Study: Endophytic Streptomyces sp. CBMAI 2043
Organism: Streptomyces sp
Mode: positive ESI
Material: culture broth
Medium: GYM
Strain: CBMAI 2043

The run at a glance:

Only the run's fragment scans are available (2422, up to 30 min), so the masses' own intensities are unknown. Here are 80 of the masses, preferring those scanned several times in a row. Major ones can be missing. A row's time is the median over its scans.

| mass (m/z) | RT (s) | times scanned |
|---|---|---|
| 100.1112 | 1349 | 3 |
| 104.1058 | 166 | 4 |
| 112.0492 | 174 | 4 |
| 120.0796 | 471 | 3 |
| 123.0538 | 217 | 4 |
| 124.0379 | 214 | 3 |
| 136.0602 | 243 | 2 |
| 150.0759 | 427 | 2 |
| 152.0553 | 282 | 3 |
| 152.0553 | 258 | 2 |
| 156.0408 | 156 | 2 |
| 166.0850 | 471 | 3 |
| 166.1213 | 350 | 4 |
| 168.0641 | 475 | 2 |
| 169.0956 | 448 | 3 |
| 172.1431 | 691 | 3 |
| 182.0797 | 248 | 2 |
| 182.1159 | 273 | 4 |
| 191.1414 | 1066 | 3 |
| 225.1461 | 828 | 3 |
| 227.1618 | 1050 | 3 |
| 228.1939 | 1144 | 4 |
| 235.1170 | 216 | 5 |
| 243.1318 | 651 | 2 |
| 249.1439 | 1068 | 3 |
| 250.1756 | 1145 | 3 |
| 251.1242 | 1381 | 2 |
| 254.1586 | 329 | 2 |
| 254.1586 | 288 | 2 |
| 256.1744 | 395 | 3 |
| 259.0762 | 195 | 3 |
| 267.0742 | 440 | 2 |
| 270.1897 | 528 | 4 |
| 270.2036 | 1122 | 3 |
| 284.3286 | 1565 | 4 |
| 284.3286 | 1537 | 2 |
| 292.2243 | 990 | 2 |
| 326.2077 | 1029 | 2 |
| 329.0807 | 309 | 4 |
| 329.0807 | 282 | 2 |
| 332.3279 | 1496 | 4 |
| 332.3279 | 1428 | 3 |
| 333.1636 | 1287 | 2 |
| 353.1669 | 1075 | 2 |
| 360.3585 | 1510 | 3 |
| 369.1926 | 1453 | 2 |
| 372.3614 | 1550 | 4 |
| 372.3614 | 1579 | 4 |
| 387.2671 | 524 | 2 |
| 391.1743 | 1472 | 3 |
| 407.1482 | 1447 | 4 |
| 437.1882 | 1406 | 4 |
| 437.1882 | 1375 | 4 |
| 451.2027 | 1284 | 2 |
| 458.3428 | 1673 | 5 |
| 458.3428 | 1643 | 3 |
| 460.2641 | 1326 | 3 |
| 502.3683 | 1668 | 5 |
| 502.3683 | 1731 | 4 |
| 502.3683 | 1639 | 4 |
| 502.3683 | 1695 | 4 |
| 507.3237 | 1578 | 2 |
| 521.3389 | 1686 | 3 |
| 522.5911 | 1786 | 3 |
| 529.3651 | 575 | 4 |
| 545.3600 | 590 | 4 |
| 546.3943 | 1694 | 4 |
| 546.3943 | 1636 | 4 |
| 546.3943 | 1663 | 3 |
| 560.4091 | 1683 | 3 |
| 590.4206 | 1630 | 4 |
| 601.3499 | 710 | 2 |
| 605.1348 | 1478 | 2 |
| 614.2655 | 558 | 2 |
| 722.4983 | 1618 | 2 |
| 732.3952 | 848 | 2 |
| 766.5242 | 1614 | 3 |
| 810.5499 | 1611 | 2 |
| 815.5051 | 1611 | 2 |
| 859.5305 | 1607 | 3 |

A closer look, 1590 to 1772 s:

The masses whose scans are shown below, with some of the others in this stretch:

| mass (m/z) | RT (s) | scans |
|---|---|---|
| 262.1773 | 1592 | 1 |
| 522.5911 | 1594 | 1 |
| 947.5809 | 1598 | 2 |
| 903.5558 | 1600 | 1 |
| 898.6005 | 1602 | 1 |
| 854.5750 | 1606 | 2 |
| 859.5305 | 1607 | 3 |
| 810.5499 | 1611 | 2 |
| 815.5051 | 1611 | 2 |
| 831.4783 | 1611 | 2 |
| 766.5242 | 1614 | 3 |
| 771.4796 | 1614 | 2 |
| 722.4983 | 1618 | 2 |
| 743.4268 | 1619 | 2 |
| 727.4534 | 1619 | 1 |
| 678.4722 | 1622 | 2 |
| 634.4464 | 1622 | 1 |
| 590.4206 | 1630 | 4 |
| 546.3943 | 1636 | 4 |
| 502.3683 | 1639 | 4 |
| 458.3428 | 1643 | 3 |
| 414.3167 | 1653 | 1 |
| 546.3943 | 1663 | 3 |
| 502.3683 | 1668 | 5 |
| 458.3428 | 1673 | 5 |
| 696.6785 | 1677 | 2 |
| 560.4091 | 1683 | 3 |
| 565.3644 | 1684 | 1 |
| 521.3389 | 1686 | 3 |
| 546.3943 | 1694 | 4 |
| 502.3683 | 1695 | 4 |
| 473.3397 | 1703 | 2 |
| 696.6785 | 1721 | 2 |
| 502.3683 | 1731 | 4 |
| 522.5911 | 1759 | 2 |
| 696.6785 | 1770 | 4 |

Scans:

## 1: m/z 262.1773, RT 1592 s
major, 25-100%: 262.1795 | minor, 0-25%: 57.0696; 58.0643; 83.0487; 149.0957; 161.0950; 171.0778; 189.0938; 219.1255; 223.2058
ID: Ion formula probably C16H24NO2+. Estimated probability 0.83.
Peaks: 57.0696: C4H9+; 58.0643: C3H8N+; 83.0487: C5H7O+; 149.0957: C10H13O+; 161.0950: C11H13O+; 219.1255: C13H17NO2+•; 262.1795: C16H24NO2+ precursor

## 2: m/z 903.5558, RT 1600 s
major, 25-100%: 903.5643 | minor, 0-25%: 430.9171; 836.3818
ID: Ion formula probably C45H84NaO16+. Another ion of the same compound would help confirm this.

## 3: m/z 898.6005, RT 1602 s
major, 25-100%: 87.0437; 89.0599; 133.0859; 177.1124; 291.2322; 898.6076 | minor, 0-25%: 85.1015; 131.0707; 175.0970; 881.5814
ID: Tentatively CCCCCCCCCc1ccc(OCCOCCOCCOCCOCCOCCOCCOCCOCCOCCOCCOCCOCCOCCOCCO)cc1 or a related isomer (C45H84O16, [M+NH4]+). Estimated probability 0.52.
Possible structures for C45H84O16 [M+NH4]+ (probability): CCCCCCCCCc1ccc(OCCOCCOCCOCCOCCOCCOCCOCCOCCOCCOCCOCCOCCOCCOCCO)cc1 (39%); CCC(C)CCC(CC)c1ccc(OCCOCCOCCOCCOCCOCCOCCOCCOCCOCCOCCOCCOCCOCCOCCO)cc1 (4%); not listed (57%)
Peaks: 85.1015: C6H13+; 87.0437: C4H7O2+; 89.0599: C4H9O2+; 131.0707: C6H11O3+; 133.0859: C6H13O3+; 175.0970: C8H15O4+; 177.1124: C8H17O4+; 291.2322: C19H31O2+; 881.5814: C45H85O16+; 898.6076: C45H88NO16+ precursor

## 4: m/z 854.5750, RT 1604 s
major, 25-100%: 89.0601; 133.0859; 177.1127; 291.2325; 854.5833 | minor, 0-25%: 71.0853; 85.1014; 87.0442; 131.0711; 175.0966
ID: Tentatively CCCCCCCCCc1ccc(OCCOCCOCCOCCOCCOCCOCCOCCOCCOCCOCCOCCOCCOCCO)cc1 or a related isomer (C43H80O15, [M+NH4]+). Estimated probability 0.50.
Possible structures for C43H80O15 [M+NH4]+ (probability): CCCCCCCCCc1ccc(OCCOCCOCCOCCOCCOCCOCCOCCOCCOCCOCCOCCOCCOCCO)cc1 (41%); CCCCCCC(C)(C)c1ccc(OCCOCCOCCOCCOCCOCCOCCOCCOCCOCCOCCOCCOCCOCCO)cc1 (19%); not listed (40%)
Peaks: 71.0853: C5H11+; 85.1014: C6H13+; 87.0442: C4H7O2+; 89.0601: C4H9O2+; 131.0711: C6H11O3+; 133.0859: C6H13O3+; 175.0966: C8H15O4+; 177.1127: C8H17O4+; 291.2325: C19H31O2+; 854.5833: C43H84NO15+ precursor

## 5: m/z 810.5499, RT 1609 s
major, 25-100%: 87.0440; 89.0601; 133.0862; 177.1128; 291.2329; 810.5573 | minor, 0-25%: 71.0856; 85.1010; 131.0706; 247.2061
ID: Tentatively CCCCCCCCCc1ccc(OCCOCCOCCOCCOCCOCCOCCOCCOCCOCCOCCOCCOCCO)cc1 or a related isomer (C41H76O14, [M+NH4]+). Estimated probability 0.52.
Possible structures for C41H76O14 [M+NH4]+ (probability): CCCCCCCCCc1ccc(OCCOCCOCCOCCOCCOCCOCCOCCOCCOCCOCCOCCOCCO)cc1 (23%); CCCCCCC(C)(C)c1ccc(OCCOCCOCCOCCOCCOCCOCCOCCOCCOCCOCCOCCOCCO)cc1 (5%); CCC(C)CCC(CC)c1ccc(OCCOCCOCCOCCOCCOCCOCCOCCOCCOCCOCCOCCOCCO)cc1 (5%); CCCCCC(C)(CC)c1ccc(OCCOCCOCCOCCOCCOCCOCCOCCOCCOCCOCCOCCOCCO)cc1 (3%); not listed (64%)
Peaks: 71.0856: C5H11+; 85.1010: C6H13+; 87.0440: C4H7O2+; 89.0601: C4H9O2+; 131.0706: C6H11O3+; 133.0862: C6H13O3+; 177.1128: C8H17O4+; 247.2061: C17H27O+; 810.5573: C41H80NO14+ precursor

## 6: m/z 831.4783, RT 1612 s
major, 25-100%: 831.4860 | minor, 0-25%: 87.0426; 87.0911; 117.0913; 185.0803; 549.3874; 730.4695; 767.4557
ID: Elutes with scan 5, and together they fit one molecule, C41H76O14, as [M+NH4]+ there and [M+K]+ here. So this ion is probably C41H76KO14+.

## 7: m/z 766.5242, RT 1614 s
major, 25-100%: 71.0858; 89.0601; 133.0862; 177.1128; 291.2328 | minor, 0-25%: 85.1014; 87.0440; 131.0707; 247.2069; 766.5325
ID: Tentatively CCCCCCCCCc1ccc(OCCOCCOCCOCCOCCOCCOCCOCCOCCOCCOCCOCCO)cc1 or a related isomer (C39H72O13, [M+NH4]+). Estimated probability 0.51.
Possible structures for C39H72O13 [M+NH4]+ (probability): CCCCCCCCCc1ccc(OCCOCCOCCOCCOCCOCCOCCOCCOCCOCCOCCOCCO)cc1 (14%); CCCCCCC(C)(C)c1ccc(OCCOCCOCCOCCOCCOCCOCCOCCOCCOCCOCCOCCO)cc1 (13%); not listed (73%)
Peaks: 71.0858: C5H11+; 85.1014: C6H13+; 87.0440: C4H7O2+; 89.0601: C4H9O2+; 131.0707: C6H11O3+; 133.0862: C6H13O3+; 177.1128: C8H17O4+; 766.5325: C39H76NO13+ precursor

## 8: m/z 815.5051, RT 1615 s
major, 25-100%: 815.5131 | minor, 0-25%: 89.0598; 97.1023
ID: Comes out with scan 5, and the two masses fit one molecule, C41H76O14, as [M+NH4]+ there and [M+Na]+ here. That would make the ion C41H76NaO14+.

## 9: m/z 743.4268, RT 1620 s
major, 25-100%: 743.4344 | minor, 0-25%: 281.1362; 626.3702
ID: The ion is C37H68KO12+. Another ion of the same compound would help confirm this.

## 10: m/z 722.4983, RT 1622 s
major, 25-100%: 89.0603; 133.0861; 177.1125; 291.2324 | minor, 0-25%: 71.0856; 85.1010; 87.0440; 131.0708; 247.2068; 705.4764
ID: Tentatively CCCCCCCCCc1ccc(OCCOCCOCCOCCOCCOCCOCCOCCOCCOCCOCCO)cc1 or a related isomer (C37H68O12, [M+NH4]+). Estimated probability 0.52. Class: Phenol ethers.
Possible structures for C37H68O12 [M+NH4]+ (probability): CCCCCCCCCc1ccc(OCCOCCOCCOCCOCCOCCOCCOCCOCCOCCOCCO)cc1 (37%); CCCCCCC(C)(C)c1ccc(OCCOCCOCCOCCOCCOCCOCCOCCOCCOCCOCCO)cc1 (11%); CCC(C)CCC(CC)c1ccc(OCCOCCOCCOCCOCCOCCOCCOCCOCCOCCOCCO)cc1 (6%); not listed (46%)
Peaks: 71.0856: C5H11+; 85.1010: C6H13+; 87.0440: C4H7O2+; 89.0603: C4H9O2+; 131.0708: C6H11O3+; 133.0861: C6H13O3+; 177.1125: C8H17O4+; 291.2324: C19H31O2+; 705.4764: C37H69O12+

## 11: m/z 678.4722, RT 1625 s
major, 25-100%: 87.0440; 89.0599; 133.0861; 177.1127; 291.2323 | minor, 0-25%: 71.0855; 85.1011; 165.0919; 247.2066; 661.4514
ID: Likely formula C35H64O11 ([M+NH4]+, ion C35H68NO11+). Estimated probability 0.95. Class: Phenol ethers.
Possible structures for C35H64O11 [M+NH4]+ (probability): CCCCCCCCCc1ccc(OCCOCCOCCOCCOCCOCCOCCOCCOCCOCCO)cc1 (29%); CCCCCCC(C)(C)c1ccc(OCCOCCOCCOCCOCCOCCOCCOCCOCCOCCO)cc1 (14%); CC(C)C(C)CC(C)(C)c1ccc(OCCOCCOCCOCCOCCOCCOCCOCCOCCOCCO)cc1 (6%); CC(C)CCCCCCc1ccc(OCCOCCOCCOCCOCCOCCOCCOCCOCCOCCO)cc1 (3%); not listed (48%)
Peaks: 71.0855: C5H11+; 85.1011: C6H13+; 87.0440: C4H7O2+; 89.0599: C4H9O2+; 133.0861: C6H13O3+; 177.1127: C8H17O4+; 291.2323: C19H31O2+; 661.4514: C35H65O11+

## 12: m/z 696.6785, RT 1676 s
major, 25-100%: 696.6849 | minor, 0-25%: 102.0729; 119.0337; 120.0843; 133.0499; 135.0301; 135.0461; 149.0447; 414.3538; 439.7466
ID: Fragments with one fitting formula: 149.0447 C5H9O5+, 135.0301 C5H3N4O+, 119.0337 C4H7O4+.

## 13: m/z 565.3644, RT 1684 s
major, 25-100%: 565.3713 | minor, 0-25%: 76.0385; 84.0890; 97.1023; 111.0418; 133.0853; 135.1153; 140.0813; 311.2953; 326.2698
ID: The ion is C30H54NaO8+. Another ion of the same compound would help confirm this.

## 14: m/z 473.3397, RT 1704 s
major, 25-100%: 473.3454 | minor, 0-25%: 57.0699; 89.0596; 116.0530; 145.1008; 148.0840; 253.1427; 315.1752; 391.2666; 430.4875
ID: Fragments with one fitting formula: 145.1008 C11H13+, 89.0596 C4H9O2+, 57.0699 C4H9+. Commonly read as 89.0596 (polyethylene glycol unit), though other structures fit.

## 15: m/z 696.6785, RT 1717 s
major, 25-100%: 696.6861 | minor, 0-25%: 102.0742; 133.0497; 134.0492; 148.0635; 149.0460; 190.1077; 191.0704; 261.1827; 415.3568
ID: Fragments with one fitting formula: 149.0460 C6H5N4O+, 133.0497 C5H9O4+.

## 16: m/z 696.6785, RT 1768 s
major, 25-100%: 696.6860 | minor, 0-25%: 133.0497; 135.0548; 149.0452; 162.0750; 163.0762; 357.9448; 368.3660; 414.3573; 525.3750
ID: Fragments with one fitting formula: 133.0497 C5H9O4+.

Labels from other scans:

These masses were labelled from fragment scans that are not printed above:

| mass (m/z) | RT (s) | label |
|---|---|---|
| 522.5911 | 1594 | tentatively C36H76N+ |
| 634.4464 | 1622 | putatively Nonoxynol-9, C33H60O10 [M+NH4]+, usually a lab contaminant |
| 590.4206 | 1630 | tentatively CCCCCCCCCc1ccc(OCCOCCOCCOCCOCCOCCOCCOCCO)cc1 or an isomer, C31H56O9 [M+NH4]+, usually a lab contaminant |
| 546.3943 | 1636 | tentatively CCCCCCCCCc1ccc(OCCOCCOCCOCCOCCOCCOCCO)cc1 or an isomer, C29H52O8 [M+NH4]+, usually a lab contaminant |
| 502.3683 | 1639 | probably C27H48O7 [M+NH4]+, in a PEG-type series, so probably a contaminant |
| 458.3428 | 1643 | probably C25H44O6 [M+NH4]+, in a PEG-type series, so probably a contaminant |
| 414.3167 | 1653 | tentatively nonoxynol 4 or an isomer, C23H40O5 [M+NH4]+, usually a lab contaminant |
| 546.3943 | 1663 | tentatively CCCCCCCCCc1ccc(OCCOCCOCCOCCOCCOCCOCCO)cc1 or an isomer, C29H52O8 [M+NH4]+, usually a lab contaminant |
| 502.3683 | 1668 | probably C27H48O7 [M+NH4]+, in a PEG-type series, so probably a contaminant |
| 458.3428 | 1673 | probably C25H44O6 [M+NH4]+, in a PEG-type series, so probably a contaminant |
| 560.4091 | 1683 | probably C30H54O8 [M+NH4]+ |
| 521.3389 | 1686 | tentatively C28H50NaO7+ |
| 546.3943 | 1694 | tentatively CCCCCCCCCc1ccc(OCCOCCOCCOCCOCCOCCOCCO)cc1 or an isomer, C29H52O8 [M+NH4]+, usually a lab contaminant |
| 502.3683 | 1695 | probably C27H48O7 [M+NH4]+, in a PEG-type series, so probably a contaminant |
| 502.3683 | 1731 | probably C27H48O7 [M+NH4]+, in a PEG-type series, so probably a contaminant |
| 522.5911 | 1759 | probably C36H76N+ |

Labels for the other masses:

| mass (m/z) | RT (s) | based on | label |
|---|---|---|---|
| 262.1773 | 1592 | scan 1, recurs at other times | tentatively C16H24NO2+ (perhaps background, or a peak's tail) |
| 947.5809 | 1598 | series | likely a PEG-type polymer or detergent, one of a series with steps of C2H4O |
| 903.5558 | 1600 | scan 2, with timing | probably [M+Na]+ of the molecule that gives 898.6005 (C45H84O16), usually a lab contaminant |
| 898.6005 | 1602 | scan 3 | tentatively CCCCCCCCCc1ccc(OCCOCCOCCOCCOCCOCCOCCOCCOCCOCCOCCOCCOCCOCCOCCO)cc1 or an isomer, C45H84O16 [M+NH4]+, usually a lab contaminant |
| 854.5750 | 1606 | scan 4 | tentatively CCCCCCCCCc1ccc(OCCOCCOCCOCCOCCOCCOCCOCCOCCOCCOCCOCCOCCOCCO)cc1 or an isomer, C43H80O15 [M+NH4]+, usually a lab contaminant |
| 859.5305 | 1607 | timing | probably [M+Na]+ of the molecule that gives 854.5750 (C43H80O15), usually a lab contaminant |
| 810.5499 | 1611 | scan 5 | tentatively CCCCCCCCCc1ccc(OCCOCCOCCOCCOCCOCCOCCOCCOCCOCCOCCOCCOCCO)cc1 or an isomer, C41H76O14 [M+NH4]+, usually a lab contaminant |
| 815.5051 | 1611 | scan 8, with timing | probably [M+Na]+ of the molecule that gives 810.5499 (C41H76O14), usually a lab contaminant |
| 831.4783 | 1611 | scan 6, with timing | probably [M+K]+ of the molecule that gives 810.5499 (C41H76O14), usually a lab contaminant |
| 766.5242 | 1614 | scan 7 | tentatively CCCCCCCCCc1ccc(OCCOCCOCCOCCOCCOCCOCCOCCOCCOCCOCCOCCO)cc1 or an isomer, C39H72O13 [M+NH4]+, usually a lab contaminant |
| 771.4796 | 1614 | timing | probably [M+Na]+ of the molecule that gives 766.5242 (C39H72O13), usually a lab contaminant |
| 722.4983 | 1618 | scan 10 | tentatively CCCCCCCCCc1ccc(OCCOCCOCCOCCOCCOCCOCCOCCOCCOCCOCCO)cc1 or an isomer, C37H68O12 [M+NH4]+, usually a lab contaminant |
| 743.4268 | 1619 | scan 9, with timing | probably [M+K]+ of the molecule that gives 722.4983 (C37H68O12), usually a lab contaminant |
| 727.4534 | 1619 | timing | probably [M+Na]+ of the molecule that gives 722.4983 (C37H68O12), usually a lab contaminant |
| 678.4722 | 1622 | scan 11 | probably C35H64O11 [M+NH4]+, in a PEG-type series, so probably a contaminant |
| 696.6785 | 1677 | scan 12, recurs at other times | no label (perhaps background, or a peak's tail) |
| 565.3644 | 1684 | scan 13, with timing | probably [M+Na]+ of the molecule that gives 560.4091 (C30H54O8) |
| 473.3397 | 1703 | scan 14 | no label |
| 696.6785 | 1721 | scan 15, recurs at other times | no label (perhaps background, or a peak's tail) |
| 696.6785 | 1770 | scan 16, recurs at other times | no label (perhaps background, or a peak's tail) |

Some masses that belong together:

- At 1602 s, 2 masses probably come from one molecule, tentatively CCCCCCCCCc1ccc(OCCOCCOCCOCCOCCOCCOCCOCCOCCOCCOCCOCCOCCOCCOCCO)cc1 or an isomer (C45H84O16), usually a lab contaminant: 898.6005 [M+NH4]+ and 903.5558 [M+Na]+.
- At 1606 s, 2 masses probably come from one molecule, tentatively CCCCCCCCCc1ccc(OCCOCCOCCOCCOCCOCCOCCOCCOCCOCCOCCOCCOCCOCCO)cc1 or an isomer (C43H80O15), usually a lab contaminant: 854.5750 [M+NH4]+ and 859.5305 [M+Na]+.
- At 1611 s, 3 masses probably come from one molecule, tentatively CCCCCCCCCc1ccc(OCCOCCOCCOCCOCCOCCOCCOCCOCCOCCOCCOCCOCCO)cc1 or an isomer (C41H76O14), usually a lab contaminant: 810.5499 [M+NH4]+, 815.5051 [M+Na]+ and 831.4783 [M+K]+.
- At 1614 s, 2 masses probably come from one molecule, tentatively CCCCCCCCCc1ccc(OCCOCCOCCOCCOCCOCCOCCOCCOCCOCCOCCOCCO)cc1 or an isomer (C39H72O13), usually a lab contaminant: 766.5242 [M+NH4]+ and 771.4796 [M+Na]+.
- At 1618 s, 3 masses probably come from one molecule, tentatively CCCCCCCCCc1ccc(OCCOCCOCCOCCOCCOCCOCCOCCOCCOCCOCCO)cc1 or an isomer (C37H68O12), usually a lab contaminant: 722.4983 [M+NH4]+, 727.4534 [M+Na]+ and 743.4268 [M+K]+.
- At 1683 s, 2 masses probably come from one molecule, C30H54O8: 560.4091 [M+NH4]+ and 565.3644 [M+Na]+.